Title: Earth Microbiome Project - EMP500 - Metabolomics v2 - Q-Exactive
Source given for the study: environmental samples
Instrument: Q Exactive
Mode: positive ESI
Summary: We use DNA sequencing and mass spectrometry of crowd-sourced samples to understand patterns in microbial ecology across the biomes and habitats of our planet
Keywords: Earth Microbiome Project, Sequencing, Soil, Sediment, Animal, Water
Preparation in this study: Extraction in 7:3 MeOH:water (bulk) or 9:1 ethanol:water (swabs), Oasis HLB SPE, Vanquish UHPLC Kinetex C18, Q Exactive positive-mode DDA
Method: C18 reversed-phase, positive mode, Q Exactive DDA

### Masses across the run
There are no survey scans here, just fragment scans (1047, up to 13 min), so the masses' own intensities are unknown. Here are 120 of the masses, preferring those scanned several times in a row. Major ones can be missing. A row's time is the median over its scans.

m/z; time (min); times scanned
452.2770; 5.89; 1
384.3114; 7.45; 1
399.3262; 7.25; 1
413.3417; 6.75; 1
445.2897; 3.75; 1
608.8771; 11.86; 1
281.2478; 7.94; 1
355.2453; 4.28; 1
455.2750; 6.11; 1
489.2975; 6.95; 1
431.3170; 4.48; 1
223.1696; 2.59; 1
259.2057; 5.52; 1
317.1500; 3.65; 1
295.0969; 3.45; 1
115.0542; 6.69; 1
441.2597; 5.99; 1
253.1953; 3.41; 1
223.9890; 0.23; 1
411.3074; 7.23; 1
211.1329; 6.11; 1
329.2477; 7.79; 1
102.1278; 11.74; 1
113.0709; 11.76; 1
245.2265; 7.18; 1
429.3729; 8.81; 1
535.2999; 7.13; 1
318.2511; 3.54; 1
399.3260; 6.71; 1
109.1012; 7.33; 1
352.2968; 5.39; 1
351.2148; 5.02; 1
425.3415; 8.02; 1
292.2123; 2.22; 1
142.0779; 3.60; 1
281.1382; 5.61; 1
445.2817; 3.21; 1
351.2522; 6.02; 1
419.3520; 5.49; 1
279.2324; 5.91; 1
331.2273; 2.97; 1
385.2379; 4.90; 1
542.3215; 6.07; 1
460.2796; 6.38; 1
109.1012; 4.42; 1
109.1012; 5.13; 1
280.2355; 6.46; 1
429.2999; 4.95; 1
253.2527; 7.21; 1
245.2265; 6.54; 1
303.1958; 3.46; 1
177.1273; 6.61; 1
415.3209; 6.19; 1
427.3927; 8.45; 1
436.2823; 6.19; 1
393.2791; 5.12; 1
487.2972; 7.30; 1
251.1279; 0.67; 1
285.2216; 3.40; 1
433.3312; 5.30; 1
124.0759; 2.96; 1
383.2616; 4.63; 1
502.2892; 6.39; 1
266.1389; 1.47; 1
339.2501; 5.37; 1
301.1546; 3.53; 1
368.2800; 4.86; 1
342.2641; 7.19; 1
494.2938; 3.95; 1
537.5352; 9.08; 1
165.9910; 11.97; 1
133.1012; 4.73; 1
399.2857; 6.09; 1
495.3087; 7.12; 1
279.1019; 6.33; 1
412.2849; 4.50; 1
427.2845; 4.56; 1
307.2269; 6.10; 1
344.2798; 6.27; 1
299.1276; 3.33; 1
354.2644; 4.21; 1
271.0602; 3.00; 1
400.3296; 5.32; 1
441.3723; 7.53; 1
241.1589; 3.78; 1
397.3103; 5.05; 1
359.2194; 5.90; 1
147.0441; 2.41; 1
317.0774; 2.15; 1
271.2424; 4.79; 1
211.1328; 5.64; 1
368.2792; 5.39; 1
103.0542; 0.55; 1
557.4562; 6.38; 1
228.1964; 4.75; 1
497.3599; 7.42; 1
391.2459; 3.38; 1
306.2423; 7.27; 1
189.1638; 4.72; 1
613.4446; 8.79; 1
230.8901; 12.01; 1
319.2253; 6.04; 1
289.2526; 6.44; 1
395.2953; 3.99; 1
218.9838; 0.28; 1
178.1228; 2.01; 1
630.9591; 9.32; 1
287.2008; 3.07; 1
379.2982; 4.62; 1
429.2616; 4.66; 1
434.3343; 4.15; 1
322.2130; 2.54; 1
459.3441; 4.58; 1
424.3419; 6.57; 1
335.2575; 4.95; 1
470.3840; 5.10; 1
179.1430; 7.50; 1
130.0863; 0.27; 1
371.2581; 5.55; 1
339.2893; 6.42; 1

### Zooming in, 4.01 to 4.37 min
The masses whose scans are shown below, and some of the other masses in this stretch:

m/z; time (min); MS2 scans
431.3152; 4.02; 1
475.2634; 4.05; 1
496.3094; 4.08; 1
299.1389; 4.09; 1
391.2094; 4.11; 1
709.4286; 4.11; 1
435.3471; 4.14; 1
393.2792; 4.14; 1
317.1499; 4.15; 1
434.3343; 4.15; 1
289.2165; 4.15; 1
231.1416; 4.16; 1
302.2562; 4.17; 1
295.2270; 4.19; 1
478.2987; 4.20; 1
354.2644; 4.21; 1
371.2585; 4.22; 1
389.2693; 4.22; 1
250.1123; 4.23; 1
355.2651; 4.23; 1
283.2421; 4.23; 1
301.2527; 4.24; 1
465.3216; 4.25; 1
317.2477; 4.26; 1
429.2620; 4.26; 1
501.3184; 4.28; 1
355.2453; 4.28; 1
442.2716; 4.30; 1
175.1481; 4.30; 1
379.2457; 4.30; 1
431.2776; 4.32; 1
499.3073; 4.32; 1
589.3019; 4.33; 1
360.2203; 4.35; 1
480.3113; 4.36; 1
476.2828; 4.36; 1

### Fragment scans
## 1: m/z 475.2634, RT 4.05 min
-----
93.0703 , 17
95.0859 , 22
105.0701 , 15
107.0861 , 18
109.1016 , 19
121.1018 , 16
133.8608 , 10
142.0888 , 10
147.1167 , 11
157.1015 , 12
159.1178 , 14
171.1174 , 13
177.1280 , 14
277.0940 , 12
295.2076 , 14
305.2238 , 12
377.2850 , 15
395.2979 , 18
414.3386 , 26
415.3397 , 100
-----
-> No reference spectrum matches. No formula scored well. Mass differences fit HPO3 to 395.2979. Low-mass fragments fit 171.1174 C13H15+, 157.1015 C12H13+, 109.1016 C8H13+, 107.0861 C8H11+, 105.0701 C8H9+, 95.0859 C7H11+, 93.0703 C7H9+.

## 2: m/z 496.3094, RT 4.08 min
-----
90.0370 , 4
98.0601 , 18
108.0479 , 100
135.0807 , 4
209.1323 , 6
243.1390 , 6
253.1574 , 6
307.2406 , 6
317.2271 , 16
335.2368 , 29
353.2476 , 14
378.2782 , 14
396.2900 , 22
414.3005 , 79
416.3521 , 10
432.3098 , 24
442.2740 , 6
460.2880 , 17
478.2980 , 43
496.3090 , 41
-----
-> The ion is C27H46NO5S+. Likely class: Steroids and steroid derivatives.
Fragment ions:
- m/z 90.0370 C3H8NS+
- m/z 98.0601 C5H8NO+
- m/z 108.0479 C3H10NOS+
- m/z 135.0807 C9H11O+
- m/z 209.1323 C16H17+
- m/z 243.1390 C16H19O2+
- m/z 317.2271 C24H29+
- m/z 335.2368 C24H31O+
- m/z 353.2476 C24H33O2+
- m/z 378.2782 C26H36NO+
- m/z 396.2900 C26H38NO2+
- m/z 414.3005 C26H40NO3+
- m/z 416.3521 C27H46NO2+ (loss of SO3)
- m/z 432.3098 C26H42NO4+ (loss of CH4OS)
- m/z 460.2880 C27H42NO3S+ (loss of 2 H2O)
- m/z 478.2980 C27H44NO4S+ (loss of H2O)
- m/z 496.3090 C27H46NO5S+ precursor

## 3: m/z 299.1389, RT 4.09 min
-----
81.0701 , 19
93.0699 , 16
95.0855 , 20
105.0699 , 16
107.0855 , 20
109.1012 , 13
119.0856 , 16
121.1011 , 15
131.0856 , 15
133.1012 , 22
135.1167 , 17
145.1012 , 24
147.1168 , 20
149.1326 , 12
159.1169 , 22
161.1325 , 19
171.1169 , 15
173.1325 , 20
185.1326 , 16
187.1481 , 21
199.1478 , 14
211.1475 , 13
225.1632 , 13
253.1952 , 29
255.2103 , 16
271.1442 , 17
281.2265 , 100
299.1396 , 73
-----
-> The ion is C17H19N2O3+. This ion alone may not settle the call.
Fragment ions:
- m/z 81.0701 C6H9+
- m/z 93.0699 C7H9+
- m/z 95.0855 C7H11+
- m/z 105.0699 C8H9+
- m/z 107.0855 C8H11+
- m/z 109.1012 C8H13+
- m/z 119.0856 C9H11+
- m/z 131.0856 C10H11+
- m/z 145.1012 C11H13+
- m/z 159.1169 C12H15+
- m/z 171.1169 C13H15+
- m/z 173.1325 C13H17+
- m/z 185.1326 C14H17+
- m/z 187.1481 C14H19+
- m/z 199.1478 C15H19+ (loss of C2N2O3)
- m/z 211.1475 C16H19+ (loss of CN2O3)
- m/z 271.1442 C16H19N2O2+ (loss of CO)
- m/z 299.1396 C17H19N2O3+ precursor

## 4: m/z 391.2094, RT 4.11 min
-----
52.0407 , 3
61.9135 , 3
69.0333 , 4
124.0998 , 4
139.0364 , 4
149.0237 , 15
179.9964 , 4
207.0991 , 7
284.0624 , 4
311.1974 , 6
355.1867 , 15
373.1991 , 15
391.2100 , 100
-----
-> Ion C20H32NaO6+, likely [M+Na]+ of C20H32O6; structure open.
Fragment ions:
- m/z 69.0333 C4H5O+
- m/z 139.0364 C5H8NaO3+
- m/z 149.0237 C8H5O3+
- m/z 207.0991 C10H16NaO3+
- m/z 311.1974 C19H28NaO2+ (loss of CH4O4)
- m/z 373.1991 C20H30NaO5+ (loss of H2O)
- m/z 391.2100 C20H32NaO6+ precursor

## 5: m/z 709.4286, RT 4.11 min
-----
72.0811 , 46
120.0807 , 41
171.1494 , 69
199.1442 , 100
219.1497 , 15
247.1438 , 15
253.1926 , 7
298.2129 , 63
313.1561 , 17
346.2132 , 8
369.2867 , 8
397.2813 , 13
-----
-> Ion C38H57N6O7+, likely [M+H]+ of C38H56N6O7; structure open. Likely class: Carboxylic acids and derivatives.
Ranked candidates for C38H56N6O7 [M+H]+:
- CC(C)C(N)C(=O)NC(C(=O)NC(C(=O)NC(C(=O)NC(Cc1ccccc1)C(=O)NC(Cc1ccccc1)C(=O)O)C(C)C)C(C)C)C(C)C (in silico) (0.22)
- other (0.78)
Fragment ions:
- m/z 72.0811 C4H10N+
- m/z 120.0807 C8H10N+
- m/z 171.1494 C9H19N2O+
- m/z 199.1442 C10H19N2O2+
- m/z 219.1497 C13H19N2O+
- m/z 247.1438 C14H19N2O2+
- m/z 298.2129 C15H28N3O3+
- m/z 346.2132 C19H28N3O3+
- m/z 369.2867 C19H37N4O3+
- m/z 397.2813 C20H37N4O4+

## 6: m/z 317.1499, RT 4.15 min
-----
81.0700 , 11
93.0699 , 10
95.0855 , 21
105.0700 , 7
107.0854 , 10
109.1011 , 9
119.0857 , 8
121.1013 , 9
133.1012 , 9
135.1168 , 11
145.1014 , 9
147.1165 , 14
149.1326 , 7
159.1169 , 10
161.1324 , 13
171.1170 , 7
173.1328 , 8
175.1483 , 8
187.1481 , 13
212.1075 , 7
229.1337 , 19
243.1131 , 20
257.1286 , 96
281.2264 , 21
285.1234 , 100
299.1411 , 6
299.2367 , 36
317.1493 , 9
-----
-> Best ion formula, uncertain: C17H21N2O4+.
Fragment ions:
- m/z 81.0700 C6H9+
- m/z 93.0699 C7H9+
- m/z 95.0855 C7H11+
- m/z 105.0700 C8H9+
- m/z 107.0854 C8H11+
- m/z 109.1011 C8H13+
- m/z 119.0857 C9H11+
- m/z 145.1014 C11H13+
- m/z 149.1326 C11H17+
- m/z 159.1169 C12H15+
- m/z 161.1324 C12H17+
- m/z 171.1170 C13H15+
- m/z 173.1328 C13H17+
- m/z 175.1483 C13H19+
- m/z 187.1481 C14H19+
- m/z 212.1075 C14H14NO+
- m/z 229.1337 C14H17N2O+ (loss of C3H4O3)
- m/z 243.1131 C14H15N2O2+ (loss of C3H6O2)
- m/z 257.1286 C15H17N2O2+ (loss of C2H4O2)
- m/z 285.1234 C16H17N2O3+ (loss of CH4O)
- m/z 317.1493 C17H21N2O4+ precursor

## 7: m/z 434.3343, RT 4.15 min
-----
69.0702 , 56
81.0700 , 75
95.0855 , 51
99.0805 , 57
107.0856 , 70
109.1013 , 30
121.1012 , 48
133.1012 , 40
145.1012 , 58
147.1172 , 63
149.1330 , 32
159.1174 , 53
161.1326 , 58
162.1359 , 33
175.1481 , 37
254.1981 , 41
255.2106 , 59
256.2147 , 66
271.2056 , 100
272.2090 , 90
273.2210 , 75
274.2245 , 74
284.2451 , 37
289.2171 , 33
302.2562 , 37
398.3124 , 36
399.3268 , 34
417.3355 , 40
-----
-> Ion C27H45O4+, likely [M+H]+ of C27H44O4; structure open. What was isolated is the M+1 isotope of that ion.

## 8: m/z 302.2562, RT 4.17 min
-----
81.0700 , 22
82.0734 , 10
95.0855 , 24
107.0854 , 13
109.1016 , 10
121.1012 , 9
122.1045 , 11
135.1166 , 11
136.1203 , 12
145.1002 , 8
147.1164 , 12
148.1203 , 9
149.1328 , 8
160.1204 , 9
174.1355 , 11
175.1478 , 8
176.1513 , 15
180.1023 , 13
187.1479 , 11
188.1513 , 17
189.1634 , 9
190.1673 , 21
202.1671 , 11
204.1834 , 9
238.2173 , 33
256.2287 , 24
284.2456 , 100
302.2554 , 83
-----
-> The ion is C21H33O+. What was isolated is the M+1 isotope of that ion.

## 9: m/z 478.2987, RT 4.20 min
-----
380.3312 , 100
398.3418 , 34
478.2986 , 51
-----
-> Best ion formula, uncertain: C27H44NO4S+.
Fragment ions:
- m/z 380.3312 C27H42N+ (loss of H2O4S)
- m/z 398.3418 C27H44NO+ (loss of SO3)
- m/z 478.2986 C27H44NO4S+ precursor

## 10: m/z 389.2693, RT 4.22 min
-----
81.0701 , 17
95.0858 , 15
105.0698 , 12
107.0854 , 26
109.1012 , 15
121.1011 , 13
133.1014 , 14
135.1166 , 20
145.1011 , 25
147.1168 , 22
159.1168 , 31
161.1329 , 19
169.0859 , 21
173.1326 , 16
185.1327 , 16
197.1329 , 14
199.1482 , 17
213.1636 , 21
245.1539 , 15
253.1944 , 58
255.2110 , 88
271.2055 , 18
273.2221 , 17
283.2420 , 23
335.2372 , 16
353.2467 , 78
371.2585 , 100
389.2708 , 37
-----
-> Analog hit: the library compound | CC(C(O)CC(=O)O)C1CCC2C3C(O)CC4CC(O)CCC4(C)C3CCC12C | [M+H-H2O]+ | delta -2.0157 | -H2. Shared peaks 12, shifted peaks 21. That gives C24H37O4+. The scaffold is a hypothesis.
Fragment ions:
- m/z 95.0858 C7H11+
- m/z 105.0698 C8H9+
- m/z 107.0854 C8H11+
- m/z 109.1012 C8H13+
- m/z 145.1011 C11H13+
- m/z 159.1168 C12H15+
- m/z 161.1329 C12H17+
- m/z 169.0859 C9H13O3+
- m/z 173.1326 C13H17+
- m/z 185.1327 C14H17+
- m/z 197.1329 C15H17+
- m/z 199.1482 C15H19+
- m/z 213.1636 C16H21+
- m/z 245.1539 C16H21O2+
- m/z 253.1944 C19H25+
- m/z 255.2110 C19H27+
- m/z 271.2055 C19H27O+
- m/z 273.2221 C19H29O+
- m/z 283.2420 C21H31+
- m/z 335.2372 C24H31O+ (loss of 3 H2O)
- m/z 353.2467 C24H33O2+ (loss of 2 H2O)
- m/z 371.2585 C24H35O3+ (loss of H2O)
- m/z 389.2708 C24H37O4+ precursor

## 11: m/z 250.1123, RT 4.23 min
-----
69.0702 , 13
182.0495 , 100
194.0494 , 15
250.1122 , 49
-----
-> Tentatively N-(3-methylbut-2-enyl)-2-methylsulfanyl-7H-purin-6-amine, CSc1nc(NCC=C(C)C)c2[nH]cnc2n1 (C11H15N5S, [M+H]+).
Ranked candidates for C11H15N5S [M+H]+:
- N-(3-methylbut-2-enyl)-2-methylsulfanyl-7H-purin-6-amine, CSc1nc(NCC=C(C)C)c2[nH]cnc2n1 (0.62)
- other (0.38)
Fragment ions:
- m/z 69.0702 C5H9+
- m/z 182.0495 C6H8N5S+ (loss of C5H8)
- m/z 194.0494 C7H8N5S+ (loss of C4H8)
- m/z 250.1122 C11H16N5S+ precursor

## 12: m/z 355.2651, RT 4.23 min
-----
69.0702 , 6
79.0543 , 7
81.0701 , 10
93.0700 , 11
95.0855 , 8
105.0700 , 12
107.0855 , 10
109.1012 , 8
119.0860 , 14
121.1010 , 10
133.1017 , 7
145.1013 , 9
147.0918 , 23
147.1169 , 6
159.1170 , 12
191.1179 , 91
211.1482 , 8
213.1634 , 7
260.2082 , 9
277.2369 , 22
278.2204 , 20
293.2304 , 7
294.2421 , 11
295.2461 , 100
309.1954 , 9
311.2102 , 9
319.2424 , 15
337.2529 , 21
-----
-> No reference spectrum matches. No formula scored well. Low-mass fragments fit 159.1170 C12H15+, 147.0918 C9H11N2+, 145.1013 C11H13+, 119.0860 C9H11+, 109.1012 C8H13+, 107.0855 C8H11+, 105.0700 C8H9+, 95.0855 C7H11+, 93.0700 C7H9+, 81.0701 C6H9+, 79.0543 C6H7+, 69.0702 C5H9+.

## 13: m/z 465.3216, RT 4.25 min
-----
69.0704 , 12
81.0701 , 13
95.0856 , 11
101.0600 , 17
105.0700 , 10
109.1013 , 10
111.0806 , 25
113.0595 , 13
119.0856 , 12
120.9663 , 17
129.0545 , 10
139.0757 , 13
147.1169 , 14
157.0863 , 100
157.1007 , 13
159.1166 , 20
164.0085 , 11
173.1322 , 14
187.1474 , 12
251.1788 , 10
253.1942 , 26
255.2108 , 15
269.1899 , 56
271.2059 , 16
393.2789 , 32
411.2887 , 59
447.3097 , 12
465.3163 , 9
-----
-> The ion is C27H45O6+.
Fragment ions:
- m/z 69.0704 C5H9+
- m/z 81.0701 C6H9+
- m/z 95.0856 C7H11+
- m/z 101.0600 C5H9O2+
- m/z 105.0700 C8H9+
- m/z 109.1013 C8H13+
- m/z 111.0806 C7H11O+
- m/z 113.0595 C6H9O2+
- m/z 119.0856 C9H11+
- m/z 129.0545 C6H9O3+
- m/z 139.0757 C8H11O2+
- m/z 157.0863 C8H13O3+
- m/z 157.1007 C12H13+
- m/z 159.1166 C12H15+
- m/z 173.1322 C13H17+
- m/z 187.1474 C14H19+
- m/z 251.1788 C19H23+
- m/z 255.2108 C19H27+
- m/z 271.2059 C19H27O+
- m/z 393.2789 C27H37O2+
- m/z 411.2887 C27H39O3+ (loss of 3 H2O)
- m/z 447.3097 C27H43O5+ (loss of H2O)
- m/z 465.3163 C27H45O6+ precursor

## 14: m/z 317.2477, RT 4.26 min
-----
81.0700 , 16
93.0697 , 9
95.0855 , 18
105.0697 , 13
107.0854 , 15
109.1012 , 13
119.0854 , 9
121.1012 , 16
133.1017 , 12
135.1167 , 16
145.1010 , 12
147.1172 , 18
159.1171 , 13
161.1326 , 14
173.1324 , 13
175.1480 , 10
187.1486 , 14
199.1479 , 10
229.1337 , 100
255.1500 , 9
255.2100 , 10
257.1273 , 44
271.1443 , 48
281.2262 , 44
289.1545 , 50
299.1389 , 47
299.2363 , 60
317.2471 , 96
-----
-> Ion C21H33O2+, likely [M+H]+ of C21H32O2; structure open.
Ranked candidates for C21H32O2 [M+H]+:
- 5beta-pregnan-3,20-dione, CC(=O)C1CCC2C3CCC4CC(=O)CCC4(C)C3CCC12C (0.13)
- other (0.87)
Fragment ions:
- m/z 81.0700 C6H9+
- m/z 93.0697 C7H9+
- m/z 95.0855 C7H11+
- m/z 105.0697 C8H9+
- m/z 107.0854 C8H11+
- m/z 109.1012 C8H13+
- m/z 119.0854 C9H11+
- m/z 145.1010 C11H13+
- m/z 159.1171 C12H15+
- m/z 161.1326 C12H17+
- m/z 173.1324 C13H17+
- m/z 175.1480 C13H19+
- m/z 187.1486 C14H19+
- m/z 199.1479 C15H19+
- m/z 255.2100 C19H27+ (loss of C2H6O2)
- m/z 281.2262 C21H29+ (loss of 2 H2O)
- m/z 299.2363 C21H31O+ (loss of H2O)
- m/z 317.2471 C21H33O2+ precursor

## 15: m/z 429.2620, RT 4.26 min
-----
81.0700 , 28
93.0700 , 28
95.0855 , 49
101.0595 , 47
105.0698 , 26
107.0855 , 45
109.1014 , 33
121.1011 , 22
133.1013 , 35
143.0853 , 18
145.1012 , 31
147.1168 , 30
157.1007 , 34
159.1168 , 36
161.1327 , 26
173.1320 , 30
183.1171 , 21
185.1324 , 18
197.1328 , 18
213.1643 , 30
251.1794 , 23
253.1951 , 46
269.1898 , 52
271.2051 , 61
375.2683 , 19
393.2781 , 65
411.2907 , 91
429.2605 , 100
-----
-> Ion C24H38NaO5+, likely [M+Na]+ of C24H38O5; structure open.
Ranked candidates for C24H38O5 [M+Na]+:
- 3-alpha-7-beta-12-keto, CC(CCC(=O)O)C1CCC2C3C(O)CC4CC(O)CCC4(C)C3CC(=O)C12C (0.14)
- other (0.86)
Fragment ions:
- m/z 81.0700 C6H9+
- m/z 93.0700 C7H9+
- m/z 95.0855 C7H11+
- m/z 101.0595 C5H9O2+
- m/z 105.0698 C8H9+
- m/z 107.0855 C8H11+
- m/z 109.1014 C8H13+
- m/z 143.0853 C11H11+
- m/z 145.1012 C11H13+
- m/z 157.1007 C12H13+
- m/z 159.1168 C12H15+
- m/z 161.1327 C12H17+
- m/z 173.1320 C13H17+
- m/z 183.1171 C14H15+
- m/z 185.1324 C14H17+
- m/z 197.1328 C15H17+
- m/z 213.1643 C16H21+
- m/z 253.1951 C19H25+
- m/z 269.1898 C19H25O+
- m/z 271.2051 C19H27O+
- m/z 429.2605 C24H38NaO5+ precursor

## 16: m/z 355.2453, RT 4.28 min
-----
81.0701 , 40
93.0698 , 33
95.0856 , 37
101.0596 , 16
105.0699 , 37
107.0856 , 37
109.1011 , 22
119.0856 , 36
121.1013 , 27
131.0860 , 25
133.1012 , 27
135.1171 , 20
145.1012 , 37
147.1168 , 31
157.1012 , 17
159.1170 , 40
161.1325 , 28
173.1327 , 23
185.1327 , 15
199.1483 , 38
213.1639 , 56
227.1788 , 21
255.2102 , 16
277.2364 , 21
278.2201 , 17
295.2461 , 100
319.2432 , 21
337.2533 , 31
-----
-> Best ion formula, uncertain: C18H36NaO5+. This ion alone may not settle the call.
Fragment ions:
- m/z 81.0701 C6H9+
- m/z 93.0698 C7H9+
- m/z 95.0856 C7H11+
- m/z 101.0596 C5H9O2+
- m/z 105.0699 C8H9+
- m/z 107.0856 C8H11+
- m/z 109.1011 C8H13+
- m/z 119.0856 C9H11+
- m/z 131.0860 C10H11+
- m/z 145.1012 C11H13+
- m/z 157.1012 C12H13+
- m/z 159.1170 C12H15+
- m/z 161.1325 C12H17+
- m/z 173.1327 C13H17+
- m/z 185.1327 C14H17+
- m/z 199.1483 C15H19+
- m/z 213.1639 C16H21+
- m/z 227.1788 C17H23+

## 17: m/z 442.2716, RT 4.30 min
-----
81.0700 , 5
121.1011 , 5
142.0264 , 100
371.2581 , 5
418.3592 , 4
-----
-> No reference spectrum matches. Tentative formulas, best first: C23H41NO5P+ 0.71. Top candidate: [M+H]+ of C23H40NO5P. If C23H41NO5P+: fragments: 142.0264 C2H9NO4P+, 81.0700 C6H9+.

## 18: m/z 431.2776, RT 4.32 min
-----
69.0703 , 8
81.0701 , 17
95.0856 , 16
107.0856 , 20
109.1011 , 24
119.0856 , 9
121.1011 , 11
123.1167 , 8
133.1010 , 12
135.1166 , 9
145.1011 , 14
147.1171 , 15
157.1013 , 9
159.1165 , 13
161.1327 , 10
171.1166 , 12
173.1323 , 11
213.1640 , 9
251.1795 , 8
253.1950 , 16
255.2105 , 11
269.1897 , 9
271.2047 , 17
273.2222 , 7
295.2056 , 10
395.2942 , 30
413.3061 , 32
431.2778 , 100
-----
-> Best ion formula, uncertain: C24H40NaO5+.
Ranked candidates for C24H40O5 [M+Na]+:
- cholic acid, CC(CCC(=O)O)C1CCC2C3C(O)CC4CC(O)CCC4(C)C3CC(O)C12C (0.05)
- 3alpha,11beta,12beta-Trihydroxy-5beta-cholan-24-oic Acid, CC(CCC(=O)O)C1CCC2C3CCC4CC(O)CCC4(C)C3C(O)C(O)C12C (0.05)
- 1,3,12-Trihydroxycholan-24-oic acid, CC(CCC(=O)O)C1CCC2C3CCC4CC(O)CC(O)C4(C)C3CC(O)C12C (0.04)
- CC(CCC(=O)O)C1(O)CCC2C3C(O)CC4CC(O)CCC4(C)C3CCC21C (0.03)
- other (0.83)
Fragment ions:
- m/z 69.0703 C5H9+
- m/z 81.0701 C6H9+
- m/z 95.0856 C7H11+
- m/z 107.0856 C8H11+
- m/z 109.1011 C8H13+
- m/z 119.0856 C9H11+
- m/z 123.1167 C9H15+
- m/z 145.1011 C11H13+
- m/z 157.1013 C12H13+
- m/z 159.1165 C12H15+
- m/z 161.1327 C12H17+
- m/z 171.1166 C13H15+
- m/z 173.1323 C13H17+
- m/z 213.1640 C16H21+
- m/z 255.2105 C19H27+
- m/z 273.2222 C19H29O+
- m/z 295.2056 C21H27O+
- m/z 431.2778 C24H40NaO5+ precursor

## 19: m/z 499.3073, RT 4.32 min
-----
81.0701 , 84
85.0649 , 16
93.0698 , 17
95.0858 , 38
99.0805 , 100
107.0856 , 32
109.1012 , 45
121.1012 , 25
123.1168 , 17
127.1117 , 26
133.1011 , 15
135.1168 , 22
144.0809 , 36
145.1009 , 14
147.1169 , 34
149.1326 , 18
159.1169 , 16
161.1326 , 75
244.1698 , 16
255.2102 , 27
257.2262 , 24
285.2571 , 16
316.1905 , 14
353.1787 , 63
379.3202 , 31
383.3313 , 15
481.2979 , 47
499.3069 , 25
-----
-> Best ion formula, uncertain: C30H43O6+. A better scan would help confirm this.
Fragment ions:
- m/z 81.0701 C6H9+
- m/z 85.0649 C5H9O+
- m/z 93.0698 C7H9+
- m/z 95.0858 C7H11+
- m/z 99.0805 C6H11O+
- m/z 107.0856 C8H11+
- m/z 109.1012 C8H13+
- m/z 123.1168 C9H15+
- m/z 127.1117 C8H15O+
- m/z 145.1009 C11H13+
- m/z 149.1326 C11H17+
- m/z 159.1169 C12H15+
- m/z 161.1326 C12H17+
- m/z 255.2102 C19H27+
- m/z 257.2262 C19H29+
- m/z 285.2571 C21H33+
- m/z 383.3313 C27H43O+
- m/z 499.3069 C30H43O6+ precursor

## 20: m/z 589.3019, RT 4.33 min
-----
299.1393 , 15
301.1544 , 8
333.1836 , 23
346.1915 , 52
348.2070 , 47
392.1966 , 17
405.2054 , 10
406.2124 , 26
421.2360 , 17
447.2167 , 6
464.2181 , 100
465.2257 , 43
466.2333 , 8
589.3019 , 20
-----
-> Ion C33H41N4O6+, likely [M+H]+ of C33H40N4O6; structure open. Likely class: Tetrapyrroles and derivatives.
Ranked candidates for C33H40N4O6 [M+H]+:
- CC=C1C(=CC2=NC(=Cc3[nH]c(CC4NC(=O)C(CC)=C4C)c(C)c3CCC(=O)O)C(CCC(=O)O)=C2C)NC(=O)C1C (in silico) (0.10)
- other (0.90)
Fragment ions:
- m/z 299.1393 C17H19N2O3+
- m/z 301.1544 C17H21N2O3+
- m/z 333.1836 C21H23N3O+•
- m/z 346.1915 C22H24N3O+
- m/z 348.2070 C22H26N3O+
- m/z 392.1966 C23H26N3O3+
- m/z 405.2054 C26H29O4+
- m/z 406.2124 C24H28N3O3+
- m/z 421.2360 C25H31N3O3+•
- m/z 447.2167 C28H31O5+
- m/z 464.2181 C26H30N3O5+
- m/z 465.2257 C26H31N3O5+•
- m/z 466.2333 C26H32N3O5+
- m/z 589.3019 C33H41N4O6+ precursor

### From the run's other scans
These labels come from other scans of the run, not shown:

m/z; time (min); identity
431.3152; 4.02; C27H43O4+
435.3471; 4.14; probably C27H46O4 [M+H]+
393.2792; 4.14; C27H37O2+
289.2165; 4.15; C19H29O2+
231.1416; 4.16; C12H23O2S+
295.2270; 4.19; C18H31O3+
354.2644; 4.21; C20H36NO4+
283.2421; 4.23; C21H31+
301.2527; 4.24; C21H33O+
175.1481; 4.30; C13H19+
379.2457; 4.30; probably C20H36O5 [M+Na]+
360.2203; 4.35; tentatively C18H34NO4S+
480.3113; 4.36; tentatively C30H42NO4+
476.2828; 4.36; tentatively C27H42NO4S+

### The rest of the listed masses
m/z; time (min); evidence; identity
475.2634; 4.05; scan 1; unassigned
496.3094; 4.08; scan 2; C27H46NO5S+
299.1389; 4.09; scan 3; probably C17H19N2O3+
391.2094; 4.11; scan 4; probably C20H32O6 [M+Na]+
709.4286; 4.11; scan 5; probably C38H56N6O7 [M+H]+
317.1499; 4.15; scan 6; tentatively C17H21N2O4+
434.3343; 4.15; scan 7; perhaps an isotope peak of C27H45O4+
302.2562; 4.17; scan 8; perhaps an isotope peak of C21H33O+
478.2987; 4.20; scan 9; tentatively C27H44NO4S+
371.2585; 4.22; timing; probably [M+H-2H2O]+ of the molecule that gives 429.2620 (C24H38O5)
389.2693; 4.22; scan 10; C24H37O4+
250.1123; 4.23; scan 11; tentatively N-(3-methylbut-2-enyl)-2-methylsulfanyl-7H-purin-6-amine, C11H15N5S [M+H]+
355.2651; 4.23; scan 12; unassigned
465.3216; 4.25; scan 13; C27H45O6+
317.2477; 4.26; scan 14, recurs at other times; probably C21H32O2 [M+H]+ (perhaps background, or a peak's tail)
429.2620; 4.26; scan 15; probably C24H38O5 [M+Na]+
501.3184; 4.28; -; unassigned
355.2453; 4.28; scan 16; tentatively C18H36NaO5+
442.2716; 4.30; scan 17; unassigned
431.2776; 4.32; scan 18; tentatively C24H40NaO5+
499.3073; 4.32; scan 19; tentatively C30H43O6+
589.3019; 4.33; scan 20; probably C33H40N4O6 [M+H]+

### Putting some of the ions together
- At 4.26 min, 2 masses probably come from one molecule, C24H38O5: 429.2620 [M+Na]+ and 371.2585 [M+H-2H2O]+.